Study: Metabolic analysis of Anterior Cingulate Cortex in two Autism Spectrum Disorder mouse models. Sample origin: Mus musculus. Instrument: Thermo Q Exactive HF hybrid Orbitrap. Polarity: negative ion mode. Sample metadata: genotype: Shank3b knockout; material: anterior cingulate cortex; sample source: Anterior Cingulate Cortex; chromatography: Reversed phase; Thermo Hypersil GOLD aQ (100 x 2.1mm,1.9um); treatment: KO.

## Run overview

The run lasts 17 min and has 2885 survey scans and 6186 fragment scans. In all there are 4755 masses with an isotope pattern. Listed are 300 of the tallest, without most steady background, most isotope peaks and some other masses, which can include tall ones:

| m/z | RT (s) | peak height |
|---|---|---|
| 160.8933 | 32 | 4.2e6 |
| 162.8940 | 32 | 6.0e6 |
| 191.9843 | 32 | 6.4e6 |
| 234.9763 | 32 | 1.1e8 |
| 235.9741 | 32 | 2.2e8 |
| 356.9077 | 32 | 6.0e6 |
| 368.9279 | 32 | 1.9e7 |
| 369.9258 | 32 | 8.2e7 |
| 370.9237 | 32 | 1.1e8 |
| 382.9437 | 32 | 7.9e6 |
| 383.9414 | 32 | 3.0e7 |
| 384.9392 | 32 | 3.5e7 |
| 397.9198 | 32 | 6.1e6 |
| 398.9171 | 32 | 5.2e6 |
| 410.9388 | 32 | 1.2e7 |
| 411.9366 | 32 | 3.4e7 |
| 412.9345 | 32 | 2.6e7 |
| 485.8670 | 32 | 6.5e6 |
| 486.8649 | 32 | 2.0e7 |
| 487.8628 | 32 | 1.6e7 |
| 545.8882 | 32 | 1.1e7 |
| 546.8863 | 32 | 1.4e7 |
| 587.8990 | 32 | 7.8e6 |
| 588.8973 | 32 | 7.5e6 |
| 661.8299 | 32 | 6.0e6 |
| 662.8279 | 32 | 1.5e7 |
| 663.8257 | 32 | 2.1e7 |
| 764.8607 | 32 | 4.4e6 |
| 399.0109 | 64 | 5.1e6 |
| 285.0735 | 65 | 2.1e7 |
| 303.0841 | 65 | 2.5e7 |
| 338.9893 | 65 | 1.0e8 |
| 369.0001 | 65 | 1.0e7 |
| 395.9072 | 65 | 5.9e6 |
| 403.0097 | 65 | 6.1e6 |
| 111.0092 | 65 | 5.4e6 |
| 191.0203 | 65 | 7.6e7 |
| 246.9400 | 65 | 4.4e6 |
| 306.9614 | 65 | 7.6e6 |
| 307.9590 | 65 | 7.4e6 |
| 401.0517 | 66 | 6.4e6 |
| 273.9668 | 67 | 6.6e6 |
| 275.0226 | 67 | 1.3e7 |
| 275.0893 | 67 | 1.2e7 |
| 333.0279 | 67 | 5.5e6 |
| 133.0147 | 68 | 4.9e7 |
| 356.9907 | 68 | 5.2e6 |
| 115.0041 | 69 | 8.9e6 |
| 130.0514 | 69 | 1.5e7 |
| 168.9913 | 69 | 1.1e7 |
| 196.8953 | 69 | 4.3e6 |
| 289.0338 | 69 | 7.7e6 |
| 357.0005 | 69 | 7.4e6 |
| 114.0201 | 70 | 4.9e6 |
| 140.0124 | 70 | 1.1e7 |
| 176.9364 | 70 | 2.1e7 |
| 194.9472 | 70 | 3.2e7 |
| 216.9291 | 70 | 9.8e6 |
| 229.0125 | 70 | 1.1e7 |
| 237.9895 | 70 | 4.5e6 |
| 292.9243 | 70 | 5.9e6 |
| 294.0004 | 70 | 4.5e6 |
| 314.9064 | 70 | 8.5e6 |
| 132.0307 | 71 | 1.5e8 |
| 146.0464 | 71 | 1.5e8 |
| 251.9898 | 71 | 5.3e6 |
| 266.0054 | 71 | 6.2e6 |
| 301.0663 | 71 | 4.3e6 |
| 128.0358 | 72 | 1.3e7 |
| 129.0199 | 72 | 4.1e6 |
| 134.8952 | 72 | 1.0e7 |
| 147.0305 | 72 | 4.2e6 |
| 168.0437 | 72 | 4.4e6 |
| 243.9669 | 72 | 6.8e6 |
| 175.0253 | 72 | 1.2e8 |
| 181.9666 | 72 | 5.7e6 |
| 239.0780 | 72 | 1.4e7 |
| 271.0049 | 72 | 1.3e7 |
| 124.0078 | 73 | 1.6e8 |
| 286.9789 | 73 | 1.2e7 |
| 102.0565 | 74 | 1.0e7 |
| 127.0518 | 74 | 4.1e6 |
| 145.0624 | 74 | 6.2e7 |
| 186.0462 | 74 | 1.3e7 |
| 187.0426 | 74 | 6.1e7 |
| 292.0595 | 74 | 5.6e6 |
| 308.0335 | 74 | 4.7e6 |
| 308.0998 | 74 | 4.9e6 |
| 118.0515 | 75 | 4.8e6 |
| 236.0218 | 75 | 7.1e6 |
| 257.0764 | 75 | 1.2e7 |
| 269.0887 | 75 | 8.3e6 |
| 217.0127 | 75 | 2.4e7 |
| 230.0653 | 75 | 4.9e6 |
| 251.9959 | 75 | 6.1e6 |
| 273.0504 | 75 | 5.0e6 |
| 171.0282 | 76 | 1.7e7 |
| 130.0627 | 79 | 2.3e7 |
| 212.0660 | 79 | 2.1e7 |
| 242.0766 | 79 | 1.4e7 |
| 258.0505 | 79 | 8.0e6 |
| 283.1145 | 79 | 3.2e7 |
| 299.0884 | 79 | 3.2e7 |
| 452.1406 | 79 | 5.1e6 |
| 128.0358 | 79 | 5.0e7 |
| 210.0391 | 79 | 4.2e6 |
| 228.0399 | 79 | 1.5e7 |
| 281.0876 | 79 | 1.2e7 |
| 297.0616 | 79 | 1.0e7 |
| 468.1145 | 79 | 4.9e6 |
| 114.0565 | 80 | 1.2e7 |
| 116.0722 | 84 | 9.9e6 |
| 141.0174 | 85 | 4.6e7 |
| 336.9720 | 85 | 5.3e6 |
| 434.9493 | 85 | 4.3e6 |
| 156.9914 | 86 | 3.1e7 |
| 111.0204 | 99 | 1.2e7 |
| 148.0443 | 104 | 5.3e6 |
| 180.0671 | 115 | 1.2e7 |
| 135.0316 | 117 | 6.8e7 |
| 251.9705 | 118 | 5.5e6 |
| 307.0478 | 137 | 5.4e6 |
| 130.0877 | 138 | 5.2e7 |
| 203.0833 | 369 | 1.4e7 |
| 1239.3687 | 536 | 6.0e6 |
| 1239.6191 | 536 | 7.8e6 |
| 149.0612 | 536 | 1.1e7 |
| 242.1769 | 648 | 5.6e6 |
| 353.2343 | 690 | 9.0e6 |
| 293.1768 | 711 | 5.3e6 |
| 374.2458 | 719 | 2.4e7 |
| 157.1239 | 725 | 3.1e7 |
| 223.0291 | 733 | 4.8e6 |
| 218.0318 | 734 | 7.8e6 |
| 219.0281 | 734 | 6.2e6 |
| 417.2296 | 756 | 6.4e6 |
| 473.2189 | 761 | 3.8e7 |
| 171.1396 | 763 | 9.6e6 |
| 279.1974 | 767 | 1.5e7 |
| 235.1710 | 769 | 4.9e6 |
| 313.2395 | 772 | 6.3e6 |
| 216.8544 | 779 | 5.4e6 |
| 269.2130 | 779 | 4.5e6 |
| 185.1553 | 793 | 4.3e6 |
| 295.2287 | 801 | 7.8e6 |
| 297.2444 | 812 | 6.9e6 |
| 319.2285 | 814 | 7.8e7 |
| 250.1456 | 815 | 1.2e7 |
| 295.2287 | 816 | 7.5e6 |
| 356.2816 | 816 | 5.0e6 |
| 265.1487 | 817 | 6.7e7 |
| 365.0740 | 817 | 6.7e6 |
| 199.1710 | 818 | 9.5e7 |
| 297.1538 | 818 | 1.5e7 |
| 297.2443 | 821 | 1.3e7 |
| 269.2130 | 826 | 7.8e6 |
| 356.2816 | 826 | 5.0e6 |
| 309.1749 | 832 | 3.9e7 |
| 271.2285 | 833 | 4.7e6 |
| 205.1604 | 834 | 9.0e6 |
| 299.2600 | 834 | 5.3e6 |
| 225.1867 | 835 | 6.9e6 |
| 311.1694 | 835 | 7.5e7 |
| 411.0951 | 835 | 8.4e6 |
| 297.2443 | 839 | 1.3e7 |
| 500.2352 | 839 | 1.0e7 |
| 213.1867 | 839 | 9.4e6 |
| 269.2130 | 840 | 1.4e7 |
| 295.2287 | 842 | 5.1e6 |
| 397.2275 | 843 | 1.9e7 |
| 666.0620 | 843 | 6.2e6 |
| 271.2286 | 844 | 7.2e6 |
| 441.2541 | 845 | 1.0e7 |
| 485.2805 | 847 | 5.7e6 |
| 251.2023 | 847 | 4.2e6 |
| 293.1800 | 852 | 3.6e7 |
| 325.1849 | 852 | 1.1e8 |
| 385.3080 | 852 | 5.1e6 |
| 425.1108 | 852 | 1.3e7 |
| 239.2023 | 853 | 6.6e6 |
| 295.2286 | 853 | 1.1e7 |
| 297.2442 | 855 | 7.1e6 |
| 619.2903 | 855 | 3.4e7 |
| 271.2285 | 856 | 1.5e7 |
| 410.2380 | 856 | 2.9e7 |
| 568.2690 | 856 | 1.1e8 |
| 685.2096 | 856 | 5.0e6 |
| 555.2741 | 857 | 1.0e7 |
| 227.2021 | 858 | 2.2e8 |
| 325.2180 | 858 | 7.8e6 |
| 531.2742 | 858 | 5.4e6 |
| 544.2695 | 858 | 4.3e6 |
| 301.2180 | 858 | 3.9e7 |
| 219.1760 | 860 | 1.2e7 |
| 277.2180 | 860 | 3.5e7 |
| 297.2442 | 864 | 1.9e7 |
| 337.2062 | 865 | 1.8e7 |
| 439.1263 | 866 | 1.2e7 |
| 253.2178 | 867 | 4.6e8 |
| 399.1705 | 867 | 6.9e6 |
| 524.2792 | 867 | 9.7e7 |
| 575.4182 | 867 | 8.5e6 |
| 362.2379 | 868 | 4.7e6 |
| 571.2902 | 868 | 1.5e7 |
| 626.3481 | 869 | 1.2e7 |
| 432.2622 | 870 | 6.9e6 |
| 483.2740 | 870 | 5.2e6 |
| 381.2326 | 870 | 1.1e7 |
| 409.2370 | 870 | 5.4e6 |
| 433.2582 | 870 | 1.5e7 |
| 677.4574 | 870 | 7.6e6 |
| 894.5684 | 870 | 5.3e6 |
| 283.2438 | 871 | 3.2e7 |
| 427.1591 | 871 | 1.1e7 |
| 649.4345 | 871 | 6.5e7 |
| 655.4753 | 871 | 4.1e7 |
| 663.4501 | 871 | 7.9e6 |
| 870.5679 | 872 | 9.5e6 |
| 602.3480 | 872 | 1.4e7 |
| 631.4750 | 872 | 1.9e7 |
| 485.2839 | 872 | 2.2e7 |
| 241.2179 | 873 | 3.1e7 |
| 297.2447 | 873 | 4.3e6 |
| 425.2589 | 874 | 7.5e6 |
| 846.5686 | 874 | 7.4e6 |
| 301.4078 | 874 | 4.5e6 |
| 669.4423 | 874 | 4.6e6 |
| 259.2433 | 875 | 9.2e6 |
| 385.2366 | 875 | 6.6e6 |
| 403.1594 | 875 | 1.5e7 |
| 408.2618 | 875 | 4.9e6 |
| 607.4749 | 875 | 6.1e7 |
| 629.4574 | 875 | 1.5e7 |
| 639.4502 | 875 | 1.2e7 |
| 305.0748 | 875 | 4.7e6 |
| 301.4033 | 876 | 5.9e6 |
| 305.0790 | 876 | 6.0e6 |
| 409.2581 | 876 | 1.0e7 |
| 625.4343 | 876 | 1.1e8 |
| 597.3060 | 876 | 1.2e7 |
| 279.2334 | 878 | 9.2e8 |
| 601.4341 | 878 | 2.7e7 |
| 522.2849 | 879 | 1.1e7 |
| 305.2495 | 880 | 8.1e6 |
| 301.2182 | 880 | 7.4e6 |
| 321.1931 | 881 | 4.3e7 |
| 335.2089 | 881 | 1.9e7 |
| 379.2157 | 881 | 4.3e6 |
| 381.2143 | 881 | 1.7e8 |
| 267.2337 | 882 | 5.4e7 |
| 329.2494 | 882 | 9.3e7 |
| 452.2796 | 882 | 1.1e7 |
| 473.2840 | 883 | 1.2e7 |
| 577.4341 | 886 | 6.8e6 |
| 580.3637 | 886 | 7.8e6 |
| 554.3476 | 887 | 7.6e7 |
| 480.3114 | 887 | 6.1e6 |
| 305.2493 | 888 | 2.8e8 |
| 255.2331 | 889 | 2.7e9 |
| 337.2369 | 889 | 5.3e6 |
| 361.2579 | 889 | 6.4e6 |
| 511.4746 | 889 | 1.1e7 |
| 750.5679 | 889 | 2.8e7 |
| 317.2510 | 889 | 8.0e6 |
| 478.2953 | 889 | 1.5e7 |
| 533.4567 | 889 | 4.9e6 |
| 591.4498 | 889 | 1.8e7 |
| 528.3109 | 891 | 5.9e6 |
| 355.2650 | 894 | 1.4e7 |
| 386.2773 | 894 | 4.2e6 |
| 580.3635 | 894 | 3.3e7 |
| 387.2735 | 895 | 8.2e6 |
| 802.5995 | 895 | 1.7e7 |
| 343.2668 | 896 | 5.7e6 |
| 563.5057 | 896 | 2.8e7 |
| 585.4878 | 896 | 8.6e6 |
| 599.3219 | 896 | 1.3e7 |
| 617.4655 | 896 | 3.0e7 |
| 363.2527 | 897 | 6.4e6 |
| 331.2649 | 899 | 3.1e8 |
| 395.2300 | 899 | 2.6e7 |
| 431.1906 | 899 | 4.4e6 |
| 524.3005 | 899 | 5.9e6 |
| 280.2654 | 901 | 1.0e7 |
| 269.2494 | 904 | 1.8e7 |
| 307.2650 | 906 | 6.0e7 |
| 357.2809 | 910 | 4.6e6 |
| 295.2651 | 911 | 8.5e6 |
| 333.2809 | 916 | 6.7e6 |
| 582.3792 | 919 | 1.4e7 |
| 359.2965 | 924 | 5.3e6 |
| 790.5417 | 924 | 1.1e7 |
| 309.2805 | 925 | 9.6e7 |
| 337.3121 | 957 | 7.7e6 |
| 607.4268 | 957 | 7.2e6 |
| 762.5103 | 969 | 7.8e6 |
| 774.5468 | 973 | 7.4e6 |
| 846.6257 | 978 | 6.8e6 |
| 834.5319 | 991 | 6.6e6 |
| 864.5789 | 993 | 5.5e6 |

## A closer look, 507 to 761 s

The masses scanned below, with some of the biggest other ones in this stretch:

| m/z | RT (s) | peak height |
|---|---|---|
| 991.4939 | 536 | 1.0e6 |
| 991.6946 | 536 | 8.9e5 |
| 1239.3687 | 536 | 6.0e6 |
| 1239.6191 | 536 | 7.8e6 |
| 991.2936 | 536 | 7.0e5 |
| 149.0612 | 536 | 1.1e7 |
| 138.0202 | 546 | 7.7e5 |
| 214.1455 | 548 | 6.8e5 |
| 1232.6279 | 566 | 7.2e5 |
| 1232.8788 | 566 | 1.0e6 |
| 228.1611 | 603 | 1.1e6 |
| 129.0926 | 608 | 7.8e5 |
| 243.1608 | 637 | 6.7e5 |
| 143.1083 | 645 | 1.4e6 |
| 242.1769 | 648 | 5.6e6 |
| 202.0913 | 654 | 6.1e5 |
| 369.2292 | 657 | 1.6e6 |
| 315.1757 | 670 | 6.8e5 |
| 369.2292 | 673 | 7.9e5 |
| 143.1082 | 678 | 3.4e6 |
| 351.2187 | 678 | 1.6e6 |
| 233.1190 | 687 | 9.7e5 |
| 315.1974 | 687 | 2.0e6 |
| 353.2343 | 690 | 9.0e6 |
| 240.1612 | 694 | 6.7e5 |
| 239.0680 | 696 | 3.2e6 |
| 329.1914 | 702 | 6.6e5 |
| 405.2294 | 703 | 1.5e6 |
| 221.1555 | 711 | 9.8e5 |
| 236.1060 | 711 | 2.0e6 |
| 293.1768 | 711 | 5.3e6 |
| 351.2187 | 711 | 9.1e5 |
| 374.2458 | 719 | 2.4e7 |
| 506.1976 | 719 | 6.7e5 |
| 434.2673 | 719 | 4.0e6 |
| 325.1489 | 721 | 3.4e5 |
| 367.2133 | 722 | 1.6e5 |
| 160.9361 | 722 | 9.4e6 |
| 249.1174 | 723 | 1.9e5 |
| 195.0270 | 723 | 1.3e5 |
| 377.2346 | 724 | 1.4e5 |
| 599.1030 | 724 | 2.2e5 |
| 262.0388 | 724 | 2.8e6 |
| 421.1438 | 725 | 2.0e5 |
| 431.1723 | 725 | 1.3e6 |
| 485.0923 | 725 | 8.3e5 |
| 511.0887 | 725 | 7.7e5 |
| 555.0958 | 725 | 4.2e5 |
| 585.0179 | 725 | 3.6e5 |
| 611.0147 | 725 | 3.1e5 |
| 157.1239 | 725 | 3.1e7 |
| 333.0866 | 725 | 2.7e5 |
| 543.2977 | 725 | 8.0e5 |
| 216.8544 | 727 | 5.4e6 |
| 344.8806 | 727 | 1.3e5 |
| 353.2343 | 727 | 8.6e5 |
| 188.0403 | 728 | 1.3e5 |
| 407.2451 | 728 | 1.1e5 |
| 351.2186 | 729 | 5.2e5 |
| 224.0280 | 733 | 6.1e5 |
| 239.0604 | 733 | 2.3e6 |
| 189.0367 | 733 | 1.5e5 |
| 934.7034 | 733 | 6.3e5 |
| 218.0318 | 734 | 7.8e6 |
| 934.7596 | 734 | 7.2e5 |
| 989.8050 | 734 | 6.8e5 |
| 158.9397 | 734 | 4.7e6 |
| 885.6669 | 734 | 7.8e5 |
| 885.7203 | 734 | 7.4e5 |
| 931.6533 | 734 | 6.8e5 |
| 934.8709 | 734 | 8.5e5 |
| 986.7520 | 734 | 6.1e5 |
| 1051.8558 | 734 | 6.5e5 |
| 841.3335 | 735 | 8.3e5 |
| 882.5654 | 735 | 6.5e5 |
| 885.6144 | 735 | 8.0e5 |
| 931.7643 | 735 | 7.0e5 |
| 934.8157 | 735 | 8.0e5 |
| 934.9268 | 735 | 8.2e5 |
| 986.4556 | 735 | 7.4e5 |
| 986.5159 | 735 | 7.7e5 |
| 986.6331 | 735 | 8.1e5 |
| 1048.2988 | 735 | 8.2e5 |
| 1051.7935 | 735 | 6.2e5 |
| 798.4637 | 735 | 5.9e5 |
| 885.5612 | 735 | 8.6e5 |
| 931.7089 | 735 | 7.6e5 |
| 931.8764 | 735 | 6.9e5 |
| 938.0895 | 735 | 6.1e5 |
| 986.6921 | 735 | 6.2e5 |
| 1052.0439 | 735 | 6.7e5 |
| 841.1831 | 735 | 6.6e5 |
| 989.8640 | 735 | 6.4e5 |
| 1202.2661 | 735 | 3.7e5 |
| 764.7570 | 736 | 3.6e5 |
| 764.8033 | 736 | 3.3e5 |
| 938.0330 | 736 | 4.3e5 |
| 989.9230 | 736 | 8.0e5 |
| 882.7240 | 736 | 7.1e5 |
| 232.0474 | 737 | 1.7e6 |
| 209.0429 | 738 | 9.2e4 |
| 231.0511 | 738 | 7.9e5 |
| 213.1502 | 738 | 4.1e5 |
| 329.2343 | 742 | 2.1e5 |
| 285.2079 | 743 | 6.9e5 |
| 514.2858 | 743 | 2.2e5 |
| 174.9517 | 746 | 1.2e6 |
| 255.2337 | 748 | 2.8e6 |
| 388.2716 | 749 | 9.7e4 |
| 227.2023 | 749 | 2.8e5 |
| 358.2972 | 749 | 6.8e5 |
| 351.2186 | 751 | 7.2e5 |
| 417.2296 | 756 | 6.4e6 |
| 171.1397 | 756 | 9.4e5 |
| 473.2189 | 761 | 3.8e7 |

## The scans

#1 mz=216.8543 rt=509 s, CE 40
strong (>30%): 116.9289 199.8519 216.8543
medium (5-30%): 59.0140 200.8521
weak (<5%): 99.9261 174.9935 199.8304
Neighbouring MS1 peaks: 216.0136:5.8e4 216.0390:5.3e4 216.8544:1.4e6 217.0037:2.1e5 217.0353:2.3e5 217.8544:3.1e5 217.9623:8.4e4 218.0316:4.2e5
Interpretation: Likely inorganic or metal-containing ion. Estimated probability 0.80.

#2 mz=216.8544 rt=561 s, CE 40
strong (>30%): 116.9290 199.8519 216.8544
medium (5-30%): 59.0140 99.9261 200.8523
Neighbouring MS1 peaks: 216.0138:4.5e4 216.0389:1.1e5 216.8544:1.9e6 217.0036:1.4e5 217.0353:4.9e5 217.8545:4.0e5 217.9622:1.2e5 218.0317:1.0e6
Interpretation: Likely inorganic or metal-containing ion. Estimated probability 0.80.

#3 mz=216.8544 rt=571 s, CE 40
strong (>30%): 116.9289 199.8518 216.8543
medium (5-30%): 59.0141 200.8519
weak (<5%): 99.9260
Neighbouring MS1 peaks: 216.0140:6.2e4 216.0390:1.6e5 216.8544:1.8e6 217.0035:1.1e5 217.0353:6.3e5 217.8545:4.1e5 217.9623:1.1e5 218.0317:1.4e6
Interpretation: Likely inorganic or metal-containing ion. Estimated probability 0.80.

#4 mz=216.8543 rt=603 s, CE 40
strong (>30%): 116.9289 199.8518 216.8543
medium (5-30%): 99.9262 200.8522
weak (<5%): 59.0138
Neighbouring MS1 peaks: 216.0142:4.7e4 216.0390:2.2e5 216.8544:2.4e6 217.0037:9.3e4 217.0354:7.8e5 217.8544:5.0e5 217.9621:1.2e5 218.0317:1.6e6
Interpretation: Likely inorganic or metal-containing ion. Estimated probability 0.80.

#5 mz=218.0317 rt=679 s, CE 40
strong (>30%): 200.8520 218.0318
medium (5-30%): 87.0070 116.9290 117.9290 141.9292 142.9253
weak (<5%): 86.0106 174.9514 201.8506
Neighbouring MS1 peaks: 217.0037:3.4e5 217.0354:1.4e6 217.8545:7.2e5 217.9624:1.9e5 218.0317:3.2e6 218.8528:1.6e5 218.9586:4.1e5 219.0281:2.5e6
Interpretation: Likely inorganic or metal-containing ion. Estimated probability 0.80.

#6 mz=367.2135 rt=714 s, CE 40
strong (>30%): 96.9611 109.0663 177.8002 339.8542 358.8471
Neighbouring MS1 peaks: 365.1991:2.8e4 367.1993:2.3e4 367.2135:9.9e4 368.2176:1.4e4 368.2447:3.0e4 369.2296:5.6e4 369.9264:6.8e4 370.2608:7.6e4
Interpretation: Ion formula probably C20H31O6-. Some main peaks are unassigned, so the spectrum may be mixed.

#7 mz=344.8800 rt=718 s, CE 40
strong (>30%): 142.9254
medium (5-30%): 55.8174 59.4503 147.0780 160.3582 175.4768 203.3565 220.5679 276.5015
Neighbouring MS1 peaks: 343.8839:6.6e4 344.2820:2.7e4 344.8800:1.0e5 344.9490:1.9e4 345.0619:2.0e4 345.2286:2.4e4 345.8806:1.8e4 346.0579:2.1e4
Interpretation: Likely inorganic or metal-containing ion. A better scan would help confirm this. Estimated probability 0.78.

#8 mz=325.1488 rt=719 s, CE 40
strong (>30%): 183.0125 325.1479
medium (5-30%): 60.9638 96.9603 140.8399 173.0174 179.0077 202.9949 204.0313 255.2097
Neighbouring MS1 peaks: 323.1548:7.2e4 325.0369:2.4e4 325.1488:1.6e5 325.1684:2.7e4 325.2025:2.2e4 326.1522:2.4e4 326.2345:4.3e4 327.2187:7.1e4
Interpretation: Tentative formulas, best first: C17H25O4S- 0.10.

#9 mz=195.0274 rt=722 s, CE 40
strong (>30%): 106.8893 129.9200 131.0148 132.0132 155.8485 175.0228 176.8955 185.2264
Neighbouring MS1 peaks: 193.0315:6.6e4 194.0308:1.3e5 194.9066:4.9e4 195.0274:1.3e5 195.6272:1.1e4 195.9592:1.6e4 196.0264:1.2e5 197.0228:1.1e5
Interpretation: Likely inorganic or metal-containing ion. A better scan would help confirm this. Estimated probability 0.78.

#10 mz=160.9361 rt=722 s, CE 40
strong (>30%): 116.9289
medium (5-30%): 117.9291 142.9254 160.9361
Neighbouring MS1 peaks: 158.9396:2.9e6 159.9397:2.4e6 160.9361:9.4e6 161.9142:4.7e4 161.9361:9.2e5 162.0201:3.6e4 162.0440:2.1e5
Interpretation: Likely inorganic or metal-containing ion. Estimated probability 0.80.

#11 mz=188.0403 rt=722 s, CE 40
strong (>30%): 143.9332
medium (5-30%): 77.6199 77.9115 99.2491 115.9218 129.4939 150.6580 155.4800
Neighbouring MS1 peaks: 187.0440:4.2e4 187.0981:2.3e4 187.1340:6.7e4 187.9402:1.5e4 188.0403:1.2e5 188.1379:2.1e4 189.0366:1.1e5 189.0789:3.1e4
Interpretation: Likely inorganic or metal-containing ion. A better scan would help confirm this. Estimated probability 0.78.

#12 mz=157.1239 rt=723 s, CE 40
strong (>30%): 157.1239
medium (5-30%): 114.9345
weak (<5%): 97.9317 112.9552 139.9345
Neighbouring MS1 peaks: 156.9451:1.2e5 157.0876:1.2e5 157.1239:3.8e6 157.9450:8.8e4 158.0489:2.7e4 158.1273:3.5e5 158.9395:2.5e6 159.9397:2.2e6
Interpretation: Ion C9H17O2-, likely [M-H]- of C9H18O2; structure open.

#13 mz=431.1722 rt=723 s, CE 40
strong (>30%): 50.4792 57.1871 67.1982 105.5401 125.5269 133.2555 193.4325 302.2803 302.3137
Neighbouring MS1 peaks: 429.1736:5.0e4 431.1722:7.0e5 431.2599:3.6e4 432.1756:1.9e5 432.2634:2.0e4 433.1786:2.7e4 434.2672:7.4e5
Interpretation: Ion formula probably C23H27O8-. Another ion of the same compound would help confirm this. Some main peaks are unassigned, so the spectrum may be mixed.

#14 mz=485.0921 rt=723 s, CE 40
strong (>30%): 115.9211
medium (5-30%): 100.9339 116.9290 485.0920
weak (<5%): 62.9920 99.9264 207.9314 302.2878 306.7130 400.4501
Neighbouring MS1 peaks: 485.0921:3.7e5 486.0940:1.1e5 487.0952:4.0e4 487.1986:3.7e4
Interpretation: Likely inorganic or metal-containing ion. Estimated probability 0.80.

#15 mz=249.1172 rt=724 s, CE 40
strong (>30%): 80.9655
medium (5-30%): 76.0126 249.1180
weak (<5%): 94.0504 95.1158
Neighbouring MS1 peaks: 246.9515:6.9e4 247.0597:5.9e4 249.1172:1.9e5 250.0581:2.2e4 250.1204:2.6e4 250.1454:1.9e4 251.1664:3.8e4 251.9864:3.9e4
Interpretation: Ion C11H21O4S-, likely [M-H]- of C11H22O4S; structure open. Estimated probability 0.73.
Peak formulas, by exact mass: 249.1180 C11H21O4S- (precursor); 80.9655 HO3S- (loss of C11H20O)

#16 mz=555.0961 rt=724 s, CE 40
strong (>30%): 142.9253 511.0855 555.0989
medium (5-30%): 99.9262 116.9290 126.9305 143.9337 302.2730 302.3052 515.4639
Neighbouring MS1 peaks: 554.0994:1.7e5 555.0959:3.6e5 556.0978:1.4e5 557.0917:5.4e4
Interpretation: Likely inorganic or metal-containing ion. Estimated probability 0.80.

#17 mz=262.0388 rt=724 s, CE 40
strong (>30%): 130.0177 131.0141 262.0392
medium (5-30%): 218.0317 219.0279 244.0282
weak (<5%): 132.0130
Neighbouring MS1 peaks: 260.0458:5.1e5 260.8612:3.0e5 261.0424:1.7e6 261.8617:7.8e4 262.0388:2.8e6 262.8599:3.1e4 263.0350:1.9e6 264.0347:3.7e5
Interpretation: Likely metal adduct ion. Estimated probability 0.60.

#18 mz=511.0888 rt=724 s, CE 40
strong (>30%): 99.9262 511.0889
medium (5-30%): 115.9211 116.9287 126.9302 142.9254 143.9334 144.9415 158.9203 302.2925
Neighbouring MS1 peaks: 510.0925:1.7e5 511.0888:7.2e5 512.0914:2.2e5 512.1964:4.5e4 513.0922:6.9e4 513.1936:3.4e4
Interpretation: Likely inorganic or metal-containing ion. Estimated probability 0.80.

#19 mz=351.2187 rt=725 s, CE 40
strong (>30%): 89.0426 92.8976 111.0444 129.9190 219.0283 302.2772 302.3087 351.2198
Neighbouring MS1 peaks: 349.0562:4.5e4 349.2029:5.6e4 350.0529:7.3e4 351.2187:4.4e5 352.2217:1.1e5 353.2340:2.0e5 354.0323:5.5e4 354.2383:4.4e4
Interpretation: The ion is C20H31O5-. A better scan would help confirm this. Some main peaks are unassigned, so the spectrum may be mixed.

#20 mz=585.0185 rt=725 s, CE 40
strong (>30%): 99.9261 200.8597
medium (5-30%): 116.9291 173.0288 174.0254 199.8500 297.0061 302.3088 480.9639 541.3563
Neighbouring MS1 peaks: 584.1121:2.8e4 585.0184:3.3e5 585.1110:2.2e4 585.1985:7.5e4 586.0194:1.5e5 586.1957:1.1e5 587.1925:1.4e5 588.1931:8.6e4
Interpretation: Likely inorganic or metal-containing ion. Estimated probability 0.80.

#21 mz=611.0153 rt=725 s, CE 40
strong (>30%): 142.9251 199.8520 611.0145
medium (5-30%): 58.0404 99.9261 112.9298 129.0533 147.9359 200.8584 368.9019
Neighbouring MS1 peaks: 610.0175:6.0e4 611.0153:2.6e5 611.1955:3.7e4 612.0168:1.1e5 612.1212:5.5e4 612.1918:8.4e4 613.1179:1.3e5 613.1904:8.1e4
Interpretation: Likely inorganic or metal-containing ion. Estimated probability 0.80.

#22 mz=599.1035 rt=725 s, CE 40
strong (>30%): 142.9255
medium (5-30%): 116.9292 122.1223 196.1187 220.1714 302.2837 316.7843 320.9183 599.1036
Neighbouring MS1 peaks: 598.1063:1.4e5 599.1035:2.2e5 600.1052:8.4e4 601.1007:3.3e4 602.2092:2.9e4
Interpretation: Likely inorganic or metal-containing ion. Estimated probability 0.80.

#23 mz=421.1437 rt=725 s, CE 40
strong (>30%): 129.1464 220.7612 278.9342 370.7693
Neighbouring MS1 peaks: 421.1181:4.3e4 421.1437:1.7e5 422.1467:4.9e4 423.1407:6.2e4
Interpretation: Ion formula probably C22H26ClO6-. Another ion of the same compound would help confirm this. Some main peaks are unassigned, so the spectrum may be mixed.

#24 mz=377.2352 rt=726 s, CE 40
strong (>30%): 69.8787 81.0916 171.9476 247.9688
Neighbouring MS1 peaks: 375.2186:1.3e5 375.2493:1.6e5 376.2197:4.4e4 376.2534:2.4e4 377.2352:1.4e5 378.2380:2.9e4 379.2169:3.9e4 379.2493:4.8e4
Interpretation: Ion formula probably C22H33O5-. A better scan would help confirm this. Some main peaks are unassigned, so the spectrum may be mixed.

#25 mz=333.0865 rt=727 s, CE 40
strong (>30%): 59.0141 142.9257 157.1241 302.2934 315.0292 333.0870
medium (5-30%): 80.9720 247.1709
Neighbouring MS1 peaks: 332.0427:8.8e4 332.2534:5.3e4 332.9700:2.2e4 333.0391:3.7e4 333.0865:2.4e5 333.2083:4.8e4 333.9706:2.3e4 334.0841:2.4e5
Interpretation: Unassigned.

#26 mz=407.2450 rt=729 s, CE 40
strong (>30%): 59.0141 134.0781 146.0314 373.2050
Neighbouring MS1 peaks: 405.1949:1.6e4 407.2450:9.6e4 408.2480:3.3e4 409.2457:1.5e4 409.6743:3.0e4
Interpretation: The ion is C23H35O6-.

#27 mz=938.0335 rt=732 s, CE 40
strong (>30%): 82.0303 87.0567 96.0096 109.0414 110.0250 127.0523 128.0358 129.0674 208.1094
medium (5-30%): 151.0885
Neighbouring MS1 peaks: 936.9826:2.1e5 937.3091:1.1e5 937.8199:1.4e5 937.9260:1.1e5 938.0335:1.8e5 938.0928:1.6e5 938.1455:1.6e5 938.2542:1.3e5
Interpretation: Not annotated. The spectrum may be mixed.

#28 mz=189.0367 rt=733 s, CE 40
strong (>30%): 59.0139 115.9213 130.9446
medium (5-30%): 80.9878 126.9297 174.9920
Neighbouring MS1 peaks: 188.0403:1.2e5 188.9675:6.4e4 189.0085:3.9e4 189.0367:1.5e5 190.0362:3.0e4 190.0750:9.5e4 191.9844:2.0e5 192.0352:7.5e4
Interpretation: Likely inorganic or metal-containing ion. Estimated probability 0.80.

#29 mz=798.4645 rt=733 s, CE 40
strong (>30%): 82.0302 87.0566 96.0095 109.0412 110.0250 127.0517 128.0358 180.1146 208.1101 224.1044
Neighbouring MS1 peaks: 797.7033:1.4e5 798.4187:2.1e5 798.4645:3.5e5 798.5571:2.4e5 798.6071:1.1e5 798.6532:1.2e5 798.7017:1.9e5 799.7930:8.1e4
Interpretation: No confident match or formula. The spectrum may be mixed.

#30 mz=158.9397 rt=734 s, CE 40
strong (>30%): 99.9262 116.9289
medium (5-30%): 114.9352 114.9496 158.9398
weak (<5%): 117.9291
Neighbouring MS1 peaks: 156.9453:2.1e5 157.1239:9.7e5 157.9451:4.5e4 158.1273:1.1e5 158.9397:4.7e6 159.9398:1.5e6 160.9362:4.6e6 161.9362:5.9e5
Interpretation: Likely inorganic or metal-containing ion. Estimated probability 0.80.

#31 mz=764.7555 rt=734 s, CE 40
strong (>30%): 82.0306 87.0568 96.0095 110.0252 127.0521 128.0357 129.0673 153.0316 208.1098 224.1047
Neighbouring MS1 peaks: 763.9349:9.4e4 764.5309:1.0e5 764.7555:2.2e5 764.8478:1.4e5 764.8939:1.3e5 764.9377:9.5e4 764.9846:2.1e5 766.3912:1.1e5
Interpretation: Not annotated. The spectrum may be mixed.

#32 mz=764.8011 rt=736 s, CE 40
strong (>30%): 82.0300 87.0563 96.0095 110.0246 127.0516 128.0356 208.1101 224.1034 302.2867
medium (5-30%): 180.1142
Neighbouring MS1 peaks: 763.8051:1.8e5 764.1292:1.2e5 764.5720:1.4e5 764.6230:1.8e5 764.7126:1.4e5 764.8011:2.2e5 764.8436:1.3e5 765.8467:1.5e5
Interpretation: No confident match or formula. The spectrum may be mixed.

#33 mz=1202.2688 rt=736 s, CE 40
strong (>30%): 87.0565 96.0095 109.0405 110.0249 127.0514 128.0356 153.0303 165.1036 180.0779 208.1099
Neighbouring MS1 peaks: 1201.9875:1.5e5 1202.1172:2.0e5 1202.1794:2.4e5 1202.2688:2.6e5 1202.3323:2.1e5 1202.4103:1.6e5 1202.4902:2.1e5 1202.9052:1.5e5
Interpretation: No confident match or formula. The spectrum may be mixed.

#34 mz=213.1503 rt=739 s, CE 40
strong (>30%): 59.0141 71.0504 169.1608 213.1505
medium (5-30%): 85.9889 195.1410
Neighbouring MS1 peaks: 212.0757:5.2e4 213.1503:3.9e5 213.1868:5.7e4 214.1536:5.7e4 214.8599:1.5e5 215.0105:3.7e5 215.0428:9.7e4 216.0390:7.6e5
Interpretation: Ion C12H21O3-, likely [M-H]- of C12H22O3; structure open. Estimated probability 0.98.
Peak formulas, by exact mass: 213.1505 C12H21O3- (precursor); 169.1608 C11H21O- (loss of CO2); 71.0504 C4H7O- (loss of C8H14O2); 59.0141 C2H3O2- (loss of C10H18O)

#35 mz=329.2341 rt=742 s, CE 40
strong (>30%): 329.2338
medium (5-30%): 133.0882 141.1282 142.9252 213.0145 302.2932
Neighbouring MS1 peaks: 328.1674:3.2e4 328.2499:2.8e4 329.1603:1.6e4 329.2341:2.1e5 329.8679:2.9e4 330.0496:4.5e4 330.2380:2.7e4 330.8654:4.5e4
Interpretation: Ion formula probably C18H33O5-.

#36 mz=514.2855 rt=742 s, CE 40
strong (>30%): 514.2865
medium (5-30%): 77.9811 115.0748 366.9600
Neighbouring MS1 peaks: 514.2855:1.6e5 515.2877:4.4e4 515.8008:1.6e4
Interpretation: Ion formula probably C26H44NO7S-. A better scan would help confirm this.

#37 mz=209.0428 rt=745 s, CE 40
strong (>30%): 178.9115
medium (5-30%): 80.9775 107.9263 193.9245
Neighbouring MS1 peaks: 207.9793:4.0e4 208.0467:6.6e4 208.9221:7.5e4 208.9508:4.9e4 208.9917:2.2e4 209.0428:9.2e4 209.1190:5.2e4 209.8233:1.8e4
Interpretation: Likely inorganic or metal-containing ion. Estimated probability 0.65. The spectrum may be mixed.

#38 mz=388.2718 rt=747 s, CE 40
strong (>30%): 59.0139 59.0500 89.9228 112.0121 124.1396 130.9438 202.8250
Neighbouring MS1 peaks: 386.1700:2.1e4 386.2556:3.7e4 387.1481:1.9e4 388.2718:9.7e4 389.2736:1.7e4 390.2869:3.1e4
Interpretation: Ion formula probably C20H38NO6-. Some main peaks are unassigned, so the spectrum may be mixed.

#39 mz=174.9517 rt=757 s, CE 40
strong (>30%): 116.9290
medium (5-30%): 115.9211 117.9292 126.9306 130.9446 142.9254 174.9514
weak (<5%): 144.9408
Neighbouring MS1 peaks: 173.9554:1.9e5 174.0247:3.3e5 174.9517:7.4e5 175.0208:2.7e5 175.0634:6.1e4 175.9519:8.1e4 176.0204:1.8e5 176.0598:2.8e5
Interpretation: Likely inorganic or metal-containing ion. Estimated probability 0.80.

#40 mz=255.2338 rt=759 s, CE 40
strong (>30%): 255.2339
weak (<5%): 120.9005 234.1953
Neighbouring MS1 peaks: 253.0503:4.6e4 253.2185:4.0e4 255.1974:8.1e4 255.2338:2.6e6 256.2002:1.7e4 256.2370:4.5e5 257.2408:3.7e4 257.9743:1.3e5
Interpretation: The ion is C16H31O2-. A better scan would help confirm this.

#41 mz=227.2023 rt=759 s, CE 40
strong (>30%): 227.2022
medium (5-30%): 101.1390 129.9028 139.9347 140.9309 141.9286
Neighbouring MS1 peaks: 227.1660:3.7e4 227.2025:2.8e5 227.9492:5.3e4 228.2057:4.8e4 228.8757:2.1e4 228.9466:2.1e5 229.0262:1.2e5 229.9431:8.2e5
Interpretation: The ion is C14H27O2-.

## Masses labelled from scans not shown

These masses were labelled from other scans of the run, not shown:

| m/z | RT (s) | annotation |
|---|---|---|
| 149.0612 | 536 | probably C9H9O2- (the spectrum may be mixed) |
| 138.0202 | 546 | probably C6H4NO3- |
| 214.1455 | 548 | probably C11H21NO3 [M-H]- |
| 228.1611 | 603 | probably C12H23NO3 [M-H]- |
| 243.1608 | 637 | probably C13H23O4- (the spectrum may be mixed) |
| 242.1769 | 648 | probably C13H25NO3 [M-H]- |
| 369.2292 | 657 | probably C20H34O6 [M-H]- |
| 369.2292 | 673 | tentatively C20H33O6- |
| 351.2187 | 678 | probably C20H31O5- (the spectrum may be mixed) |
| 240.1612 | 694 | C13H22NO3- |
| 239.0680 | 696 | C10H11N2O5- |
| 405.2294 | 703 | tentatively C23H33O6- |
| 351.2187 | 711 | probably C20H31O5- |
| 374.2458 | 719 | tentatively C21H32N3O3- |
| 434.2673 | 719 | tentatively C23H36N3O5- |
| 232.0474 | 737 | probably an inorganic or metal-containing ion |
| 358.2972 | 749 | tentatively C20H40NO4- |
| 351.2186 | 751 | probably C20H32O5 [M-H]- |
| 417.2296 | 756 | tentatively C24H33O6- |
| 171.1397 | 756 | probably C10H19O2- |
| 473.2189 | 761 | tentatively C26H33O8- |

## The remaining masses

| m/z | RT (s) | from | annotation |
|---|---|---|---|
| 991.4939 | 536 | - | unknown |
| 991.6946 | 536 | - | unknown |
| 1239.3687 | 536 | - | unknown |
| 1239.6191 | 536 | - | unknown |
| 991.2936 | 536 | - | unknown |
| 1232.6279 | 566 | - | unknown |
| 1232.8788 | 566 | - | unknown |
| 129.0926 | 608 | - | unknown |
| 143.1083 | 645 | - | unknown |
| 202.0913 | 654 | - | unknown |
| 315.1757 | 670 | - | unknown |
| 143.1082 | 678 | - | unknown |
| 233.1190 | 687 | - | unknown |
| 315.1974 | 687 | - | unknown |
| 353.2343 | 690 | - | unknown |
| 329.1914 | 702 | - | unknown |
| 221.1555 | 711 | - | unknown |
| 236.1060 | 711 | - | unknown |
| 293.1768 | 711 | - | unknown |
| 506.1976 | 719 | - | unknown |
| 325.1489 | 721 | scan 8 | unknown |
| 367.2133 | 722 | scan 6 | tentatively C20H31O6- (the spectrum may be mixed) |
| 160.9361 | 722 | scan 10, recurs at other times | probably an inorganic or metal-containing ion (perhaps background, or a peak's tail) |
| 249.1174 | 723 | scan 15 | probably C11H22O4S [M-H]- |
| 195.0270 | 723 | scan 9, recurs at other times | probably an inorganic or metal-containing ion (perhaps background, or a peak's tail) |
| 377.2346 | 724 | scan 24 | tentatively C22H33O5- (the spectrum may be mixed) |
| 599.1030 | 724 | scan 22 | probably an inorganic or metal-containing ion |
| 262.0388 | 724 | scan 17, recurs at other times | probably a metal adduct ion (perhaps background, or a peak's tail) |
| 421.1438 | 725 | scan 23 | tentatively C22H26ClO6- (the spectrum may be mixed) |
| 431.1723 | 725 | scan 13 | tentatively C23H27O8- (the spectrum may be mixed) |
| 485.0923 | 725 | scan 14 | probably an inorganic or metal-containing ion |
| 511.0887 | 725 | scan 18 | probably an inorganic or metal-containing ion |
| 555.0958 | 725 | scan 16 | probably an inorganic or metal-containing ion |
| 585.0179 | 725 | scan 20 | probably an inorganic or metal-containing ion |
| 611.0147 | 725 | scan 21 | probably an inorganic or metal-containing ion |
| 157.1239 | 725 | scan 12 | probably C9H18O2 [M-H]- |
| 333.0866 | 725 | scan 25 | unknown |
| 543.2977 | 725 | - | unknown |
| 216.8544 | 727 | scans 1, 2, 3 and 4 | probably an inorganic or metal-containing ion |
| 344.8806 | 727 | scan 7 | probably an inorganic or metal-containing ion |
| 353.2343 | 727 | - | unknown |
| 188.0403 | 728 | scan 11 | probably an inorganic or metal-containing ion |
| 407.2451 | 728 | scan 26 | probably C23H35O6- |
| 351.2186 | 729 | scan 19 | probably C20H31O5- (the spectrum may be mixed) |
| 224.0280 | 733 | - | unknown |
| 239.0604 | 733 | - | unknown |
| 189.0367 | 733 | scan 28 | probably an inorganic or metal-containing ion |
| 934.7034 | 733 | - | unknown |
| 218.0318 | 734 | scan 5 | probably an inorganic or metal-containing ion |
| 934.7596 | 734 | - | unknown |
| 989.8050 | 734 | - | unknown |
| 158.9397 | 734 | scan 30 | probably an inorganic or metal-containing ion |
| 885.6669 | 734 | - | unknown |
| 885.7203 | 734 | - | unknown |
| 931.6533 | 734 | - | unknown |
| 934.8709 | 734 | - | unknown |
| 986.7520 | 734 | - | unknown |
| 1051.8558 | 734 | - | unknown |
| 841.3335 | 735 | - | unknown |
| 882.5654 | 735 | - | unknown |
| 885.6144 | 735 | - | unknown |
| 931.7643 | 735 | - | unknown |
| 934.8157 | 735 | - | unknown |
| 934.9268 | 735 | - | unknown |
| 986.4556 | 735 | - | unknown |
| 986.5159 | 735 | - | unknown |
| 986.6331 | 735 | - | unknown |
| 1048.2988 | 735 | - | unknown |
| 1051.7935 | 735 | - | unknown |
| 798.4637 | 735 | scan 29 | unknown |
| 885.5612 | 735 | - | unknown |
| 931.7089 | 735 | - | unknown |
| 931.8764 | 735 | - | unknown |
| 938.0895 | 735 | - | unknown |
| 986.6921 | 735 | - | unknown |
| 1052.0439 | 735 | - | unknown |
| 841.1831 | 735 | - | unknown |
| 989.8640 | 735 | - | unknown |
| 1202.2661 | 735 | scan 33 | unknown |
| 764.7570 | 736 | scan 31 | unknown |
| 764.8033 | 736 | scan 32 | unknown |
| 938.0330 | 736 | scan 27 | unknown |
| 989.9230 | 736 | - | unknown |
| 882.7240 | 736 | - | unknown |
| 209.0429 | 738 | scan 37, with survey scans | probably an isotope peak of 207.0472 |
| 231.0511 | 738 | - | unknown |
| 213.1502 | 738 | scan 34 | probably C12H22O3 [M-H]- |
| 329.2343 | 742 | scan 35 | tentatively C18H33O5- |
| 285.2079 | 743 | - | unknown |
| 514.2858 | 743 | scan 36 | tentatively C26H44NO7S- |
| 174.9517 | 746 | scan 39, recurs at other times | probably an inorganic or metal-containing ion (perhaps background, or a peak's tail) |
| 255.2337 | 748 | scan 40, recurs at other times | probably C16H31O2- (perhaps background, or a peak's tail) |
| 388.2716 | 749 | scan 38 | tentatively C20H38NO6- (the spectrum may be mixed) |
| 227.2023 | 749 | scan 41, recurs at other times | probably C14H27O2- (perhaps background, or a peak's tail) |